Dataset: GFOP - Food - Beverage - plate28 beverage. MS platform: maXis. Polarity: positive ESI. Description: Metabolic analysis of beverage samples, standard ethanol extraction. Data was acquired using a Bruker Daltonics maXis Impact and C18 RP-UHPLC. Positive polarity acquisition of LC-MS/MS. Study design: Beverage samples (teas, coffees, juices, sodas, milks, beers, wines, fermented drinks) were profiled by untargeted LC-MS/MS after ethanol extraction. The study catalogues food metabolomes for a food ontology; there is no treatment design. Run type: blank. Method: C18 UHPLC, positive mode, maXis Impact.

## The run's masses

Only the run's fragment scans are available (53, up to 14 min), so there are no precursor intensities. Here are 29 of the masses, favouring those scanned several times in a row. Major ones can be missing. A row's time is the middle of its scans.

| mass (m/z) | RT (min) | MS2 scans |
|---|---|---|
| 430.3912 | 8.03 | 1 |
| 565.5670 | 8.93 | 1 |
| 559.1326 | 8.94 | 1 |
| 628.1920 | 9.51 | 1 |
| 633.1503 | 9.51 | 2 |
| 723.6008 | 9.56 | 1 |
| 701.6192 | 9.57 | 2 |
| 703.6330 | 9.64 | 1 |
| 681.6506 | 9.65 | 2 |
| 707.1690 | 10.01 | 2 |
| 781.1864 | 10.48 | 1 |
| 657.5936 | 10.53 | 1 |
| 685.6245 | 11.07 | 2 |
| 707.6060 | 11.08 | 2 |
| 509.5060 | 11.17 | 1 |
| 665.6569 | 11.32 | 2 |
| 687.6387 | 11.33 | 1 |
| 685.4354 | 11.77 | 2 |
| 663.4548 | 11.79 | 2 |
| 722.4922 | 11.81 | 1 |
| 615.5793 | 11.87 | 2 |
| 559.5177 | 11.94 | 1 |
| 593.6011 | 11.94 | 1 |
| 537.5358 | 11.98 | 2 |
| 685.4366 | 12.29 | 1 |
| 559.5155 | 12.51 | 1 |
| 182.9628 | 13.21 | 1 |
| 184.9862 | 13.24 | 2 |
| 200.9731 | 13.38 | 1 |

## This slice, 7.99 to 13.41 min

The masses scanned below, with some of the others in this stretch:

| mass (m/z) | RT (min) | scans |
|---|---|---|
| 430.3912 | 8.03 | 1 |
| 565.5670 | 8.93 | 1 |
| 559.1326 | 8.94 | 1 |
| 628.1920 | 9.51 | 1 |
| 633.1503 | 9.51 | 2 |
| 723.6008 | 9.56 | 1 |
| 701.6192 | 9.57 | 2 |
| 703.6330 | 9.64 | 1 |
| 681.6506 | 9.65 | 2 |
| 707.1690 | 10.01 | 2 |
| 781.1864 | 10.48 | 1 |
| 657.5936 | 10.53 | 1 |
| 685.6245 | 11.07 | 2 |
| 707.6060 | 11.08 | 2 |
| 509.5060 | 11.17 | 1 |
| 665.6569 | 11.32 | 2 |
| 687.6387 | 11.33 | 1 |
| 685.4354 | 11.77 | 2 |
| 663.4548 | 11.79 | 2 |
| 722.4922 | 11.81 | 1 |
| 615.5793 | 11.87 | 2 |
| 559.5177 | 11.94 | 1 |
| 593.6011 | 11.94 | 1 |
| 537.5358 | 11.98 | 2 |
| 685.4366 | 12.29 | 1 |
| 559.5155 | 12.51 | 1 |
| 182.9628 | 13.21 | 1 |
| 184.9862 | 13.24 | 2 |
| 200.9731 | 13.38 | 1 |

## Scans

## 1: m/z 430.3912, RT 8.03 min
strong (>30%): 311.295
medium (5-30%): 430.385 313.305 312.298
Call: [M]+ of C25H52NO4; a weak lead is bis(2-hydroxyethyl)-methyl-(2-octadecanoyloxyethyl)azanium, CCCCCCCCCCCCCCCCCC(=O)OCC[N+](C)(CCO)CCO or something close to it.
Peak formulas, by exact mass: 311.295 C20H39O2+ loss of C5H13NO2; 430.385 precursor

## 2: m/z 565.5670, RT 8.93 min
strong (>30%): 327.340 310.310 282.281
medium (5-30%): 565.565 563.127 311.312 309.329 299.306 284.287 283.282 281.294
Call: [M+H]+ of C36H72N2O2; a weak lead is N-[2-(hexadecanoylamino)ethyl]octadecanamide, CCCCCCCCCCCCCCCCCC(=O)NCCNC(=O)CCCCCCCCCCCCCCC or something close to it. Likely class: Fatty Acyls.
Peak formulas, by exact mass: 281.294 C18H37N2+; 282.281 C18H36NO+; 299.306 C18H39N2O+; 309.329 C20H41N2+; 310.310 C20H40NO+; 327.340 C20H43N2O+; 565.565 precursor

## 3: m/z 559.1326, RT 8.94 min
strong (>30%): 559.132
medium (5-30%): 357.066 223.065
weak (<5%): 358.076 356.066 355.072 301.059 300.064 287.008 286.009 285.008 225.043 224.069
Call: Reads as siloxane background ion. This scan alone may not settle the call.

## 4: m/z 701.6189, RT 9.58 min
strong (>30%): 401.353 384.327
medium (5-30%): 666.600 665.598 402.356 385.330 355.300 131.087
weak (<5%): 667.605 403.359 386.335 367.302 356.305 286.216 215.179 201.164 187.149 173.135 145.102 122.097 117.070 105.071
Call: Ion formula probably C44H81N2O4+. Likely class: Fatty Acyls.
Peak formulas, by exact mass: 105.071 C8H9+; 131.087 C10H11+; 355.300 C25H39O+; 384.327 C26H42NO+; 401.353 C26H45N2O+; 665.598 C44H77N2O2+ loss of 2 H2O
Ranked candidates for C44H80N2O4 [M+H]+: CCCCCCC(O)CCCCCCCCCCC(=O)NCc1cccc(CNC(=O)CCCCCCCCCCC(O)CCCCCC)c1 0.28; CCCCCCC(O)CCCCCCCCCCC(=O)NCc1ccc(CNC(=O)CCCCCCCCCCC(O)CCCCCC)cc1 0.17; CCCCCCCC(O)CCCCCCCCCC(=O)NCc1cccc(CNC(=O)CCCCCCCCCC(O)CCCCCCC)c1 0.03; none of these 0.52

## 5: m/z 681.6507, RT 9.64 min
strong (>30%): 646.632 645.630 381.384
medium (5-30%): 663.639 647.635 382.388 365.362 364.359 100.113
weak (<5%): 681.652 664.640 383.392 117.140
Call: [M+H]+ of C42H84N2O4; a weak lead is CCCCCCC(O)CCCCCCCCCCC(=O)NCCCCCCNC(=O)CCCCCCCCCCC(O)CCCCCC or something close to it. Likely class: Fatty Acyls.
Peak formulas, by exact mass: 100.113 C6H14N+; 364.359 C24H46NO+; 381.384 C24H49N2O+; 645.630 C42H81N2O2+ loss of 2 H2O; 663.639 C42H83N2O3+ loss of H2O; 681.652 precursor

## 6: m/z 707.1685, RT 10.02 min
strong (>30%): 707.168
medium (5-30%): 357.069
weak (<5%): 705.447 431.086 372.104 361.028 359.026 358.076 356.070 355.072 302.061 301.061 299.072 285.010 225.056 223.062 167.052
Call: Reads as siloxane background ion. This scan alone may not settle the call.

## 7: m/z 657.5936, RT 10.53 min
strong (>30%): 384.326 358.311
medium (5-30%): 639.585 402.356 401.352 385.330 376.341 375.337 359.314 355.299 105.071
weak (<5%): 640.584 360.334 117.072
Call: Ion formula probably C42H77N2O3+.
Peak formulas, by exact mass: 105.071 C8H9+; 355.299 C25H39O+; 358.311 C24H40NO+; 375.337 C24H43N2O+; 384.326 C26H42NO+; 401.352 C26H45N2O+; 639.585 C42H75N2O2+ loss of H2O

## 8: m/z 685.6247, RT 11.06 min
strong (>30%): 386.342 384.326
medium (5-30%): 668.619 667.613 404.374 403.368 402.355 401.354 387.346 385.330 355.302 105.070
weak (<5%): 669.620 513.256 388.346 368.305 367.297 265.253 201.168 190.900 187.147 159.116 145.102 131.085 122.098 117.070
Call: Ion formula probably C44H81N2O3+.
Peak formulas, by exact mass: 105.070 C8H9+; 355.302 C25H39O+; 384.326 C26H42NO+; 386.342 C26H44NO+; 401.354 C26H45N2O+; 403.368 C26H47N2O+; 667.613 C44H79N2O2+ loss of H2O; 668.619 C44H80N2O2+•
Ranked candidates for C44H80N2O3 [M+H]+: CCCCCCCCCCCCCCCCCC(=O)NCc1cccc(CNC(=O)CCCCCCCCCCC(O)CCCCCC)c1 0.26; none of these 0.74

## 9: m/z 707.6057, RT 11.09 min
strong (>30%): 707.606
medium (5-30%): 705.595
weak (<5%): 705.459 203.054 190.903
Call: Ion formula probably C44H84ClN2S+. This scan alone may not settle the call.

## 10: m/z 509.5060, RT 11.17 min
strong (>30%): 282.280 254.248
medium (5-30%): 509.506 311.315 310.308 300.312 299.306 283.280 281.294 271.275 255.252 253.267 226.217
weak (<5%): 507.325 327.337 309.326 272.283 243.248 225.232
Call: [M+H]+ of C32H64N2O2; a weak lead is N-[2-(tetradecanoylamino)ethyl]hexadecanamide, CCCCCCCCCCCCCCCC(=O)NCCNC(=O)CCCCCCCCCCCCC or something close to it.
Peak formulas, by exact mass: 225.232 C14H29N2+; 226.217 C14H28NO+; 254.248 C16H32NO+; 271.275 C16H35N2O+; 281.294 C18H37N2+; 282.280 C18H36NO+; 299.306 C18H39N2O+; 327.337 C20H43N2O+ loss of C12H22O; 509.506 precursor

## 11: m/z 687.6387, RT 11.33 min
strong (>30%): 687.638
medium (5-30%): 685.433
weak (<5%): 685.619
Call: Composition C42H84N2NaO3+; not identified further. Another ion of the same compound would help confirm this.

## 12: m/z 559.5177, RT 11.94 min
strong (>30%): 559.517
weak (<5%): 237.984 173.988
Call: Composition C34H68N2NaO2+; not identified further. Another ion of the same compound would help confirm this.

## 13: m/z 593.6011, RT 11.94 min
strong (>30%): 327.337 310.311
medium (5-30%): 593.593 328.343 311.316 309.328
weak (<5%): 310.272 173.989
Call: [M+H]+ of C38H76N2O2; probably CCCCCCCCCCCCCCCCCC(=O)NCCNC(=O)CCCCCCCCCCCCCCCCC or a near isomer. Likely class: Fatty Acyls.
Peak formulas, by exact mass: 309.328 C20H41N2+; 310.272 C19H36NO2+; 310.311 C20H40NO+; 327.337 C20H43N2O+; 593.593 precursor

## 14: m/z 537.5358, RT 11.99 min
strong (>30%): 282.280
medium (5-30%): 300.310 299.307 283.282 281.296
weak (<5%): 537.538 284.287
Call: [M+H]+ of C34H68N2O2; a weak lead is N-[2-(hexadecanoylamino)ethyl]hexadecanamide, CCCCCCCCCCCCCCCC(=O)NCCNC(=O)CCCCCCCCCCCCCCC or something close to it. Likely class: Fatty Acyls.
Peak formulas, by exact mass: 281.296 C18H37N2+; 282.280 C18H36NO+; 299.307 C18H39N2O+; 537.538 precursor

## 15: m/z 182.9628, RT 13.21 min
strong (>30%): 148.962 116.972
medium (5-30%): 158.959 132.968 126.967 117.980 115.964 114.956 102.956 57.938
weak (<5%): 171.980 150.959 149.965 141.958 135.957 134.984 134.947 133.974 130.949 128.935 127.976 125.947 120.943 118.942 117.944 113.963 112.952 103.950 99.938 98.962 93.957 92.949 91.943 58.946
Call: Reads as inorganic or metal-containing ion.

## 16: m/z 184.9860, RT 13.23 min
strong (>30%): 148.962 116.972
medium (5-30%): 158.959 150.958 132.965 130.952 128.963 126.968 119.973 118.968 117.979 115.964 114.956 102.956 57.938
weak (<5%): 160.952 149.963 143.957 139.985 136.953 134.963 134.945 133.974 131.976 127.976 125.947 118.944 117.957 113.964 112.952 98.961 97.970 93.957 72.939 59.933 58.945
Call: Reads as inorganic or metal-containing ion.

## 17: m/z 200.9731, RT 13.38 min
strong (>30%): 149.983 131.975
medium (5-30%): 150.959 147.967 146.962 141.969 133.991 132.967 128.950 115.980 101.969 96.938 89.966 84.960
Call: Reads as inorganic or metal-containing ion.

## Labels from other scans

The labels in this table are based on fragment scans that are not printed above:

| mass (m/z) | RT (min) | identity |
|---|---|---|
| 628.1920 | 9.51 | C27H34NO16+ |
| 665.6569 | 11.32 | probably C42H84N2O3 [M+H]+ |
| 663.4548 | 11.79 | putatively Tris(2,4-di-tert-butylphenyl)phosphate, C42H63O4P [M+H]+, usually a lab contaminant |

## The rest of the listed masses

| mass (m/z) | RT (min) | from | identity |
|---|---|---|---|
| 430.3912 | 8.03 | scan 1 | tentatively bis(2-hydroxyethyl)-methyl-(2-octadecanoyloxyethyl)azanium or an isomer, C25H52NO4 [M]+, usually a lab contaminant |
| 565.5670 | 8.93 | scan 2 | tentatively N-[2-(hexadecanoylamino)ethyl]octadecanamide or an isomer, C36H72N2O2 [M+H]+, usually a lab contaminant |
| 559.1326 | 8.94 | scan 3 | probably a siloxane background ion |
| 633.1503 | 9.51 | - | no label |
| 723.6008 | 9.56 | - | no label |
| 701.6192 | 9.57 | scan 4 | tentatively C44H81N2O4+ |
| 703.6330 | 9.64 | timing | probably [M+Na]+ of the molecule that gives 681.6506 (C42H84N2O4), usually a lab contaminant |
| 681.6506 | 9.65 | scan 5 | tentatively CCCCCCC(O)CCCCCCCCCCC(=O)NCCCCCCNC(=O)CCCCCCCCCCC(O)CCCCCC or an isomer, C42H84N2O4 [M+H]+, usually a lab contaminant |
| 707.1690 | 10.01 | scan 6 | probably a siloxane background ion |
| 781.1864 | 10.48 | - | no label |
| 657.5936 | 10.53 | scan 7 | tentatively C42H77N2O3+ |
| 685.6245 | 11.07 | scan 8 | tentatively C44H81N2O3+ |
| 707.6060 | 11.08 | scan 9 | tentatively C44H84ClN2S+ |
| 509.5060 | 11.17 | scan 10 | tentatively N-[2-(tetradecanoylamino)ethyl]hexadecanamide or an isomer, C32H64N2O2 [M+H]+, usually a lab contaminant |
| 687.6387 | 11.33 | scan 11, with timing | probably [M+Na]+ of the molecule that gives 665.6569 (C42H84N2O3) |
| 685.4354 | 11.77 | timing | probably [M+Na]+ of the molecule that gives 663.4548 (putatively Tris(2,4-di-tert-butylphenyl)phosphate), usually a lab contaminant |
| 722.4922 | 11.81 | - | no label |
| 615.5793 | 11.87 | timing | probably [M+Na]+ of the molecule that gives 593.6011 (C38H76N2O2), usually a lab contaminant |
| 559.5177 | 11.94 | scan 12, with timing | probably [M+Na]+ of the molecule that gives 537.5358 (tentatively N-[2-(hexadecanoylamino)ethyl]hexadecanamide or an isomer), usually a lab contaminant |
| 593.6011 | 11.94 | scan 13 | likely CCCCCCCCCCCCCCCCCC(=O)NCCNC(=O)CCCCCCCCCCCCCCCCC or an isomer, C38H76N2O2 [M+H]+, usually a lab contaminant |
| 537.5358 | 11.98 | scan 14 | tentatively N-[2-(hexadecanoylamino)ethyl]hexadecanamide or an isomer, C34H68N2O2 [M+H]+, usually a lab contaminant |
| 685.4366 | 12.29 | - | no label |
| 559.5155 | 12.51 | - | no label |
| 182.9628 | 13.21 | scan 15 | probably an inorganic or metal-containing ion |
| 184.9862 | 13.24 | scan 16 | probably an inorganic or metal-containing ion |
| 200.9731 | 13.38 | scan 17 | probably an inorganic or metal-containing ion |

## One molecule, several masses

- At 9.65 min, 2 masses probably come from one molecule, tentatively CCCCCCC(O)CCCCCCCCCCC(=O)NCCCCCCNC(=O)CCCCCCCCCCC(O)CCCCCC or an isomer (C42H84N2O4), usually a lab contaminant: 681.6506 [M+H]+ and 703.6330 [M+Na]+.
- At 11.32 min, 2 masses probably come from one molecule, C42H84N2O3: 665.6569 [M+H]+ and 687.6387 [M+Na]+.
- At 11.79 min, 2 masses probably come from one molecule, putatively Tris(2,4-di-tert-butylphenyl)phosphate (C42H63O4P), usually a lab contaminant: 663.4548 [M+H]+ and 685.4354 [M+Na]+.
- At 11.94 min, 2 masses probably come from one molecule, likely CCCCCCCCCCCCCCCCCC(=O)NCCNC(=O)CCCCCCCCCCCCCCCCC or an isomer (C38H76N2O2), usually a lab contaminant: 593.6011 [M+H]+ and 615.5793 [M+Na]+.
- At 11.98 min, 2 masses probably come from one molecule, tentatively N-[2-(hexadecanoylamino)ethyl]hexadecanamide or an isomer (C34H68N2O2), usually a lab contaminant: 537.5358 [M+H]+ and 559.5177 [M+Na]+.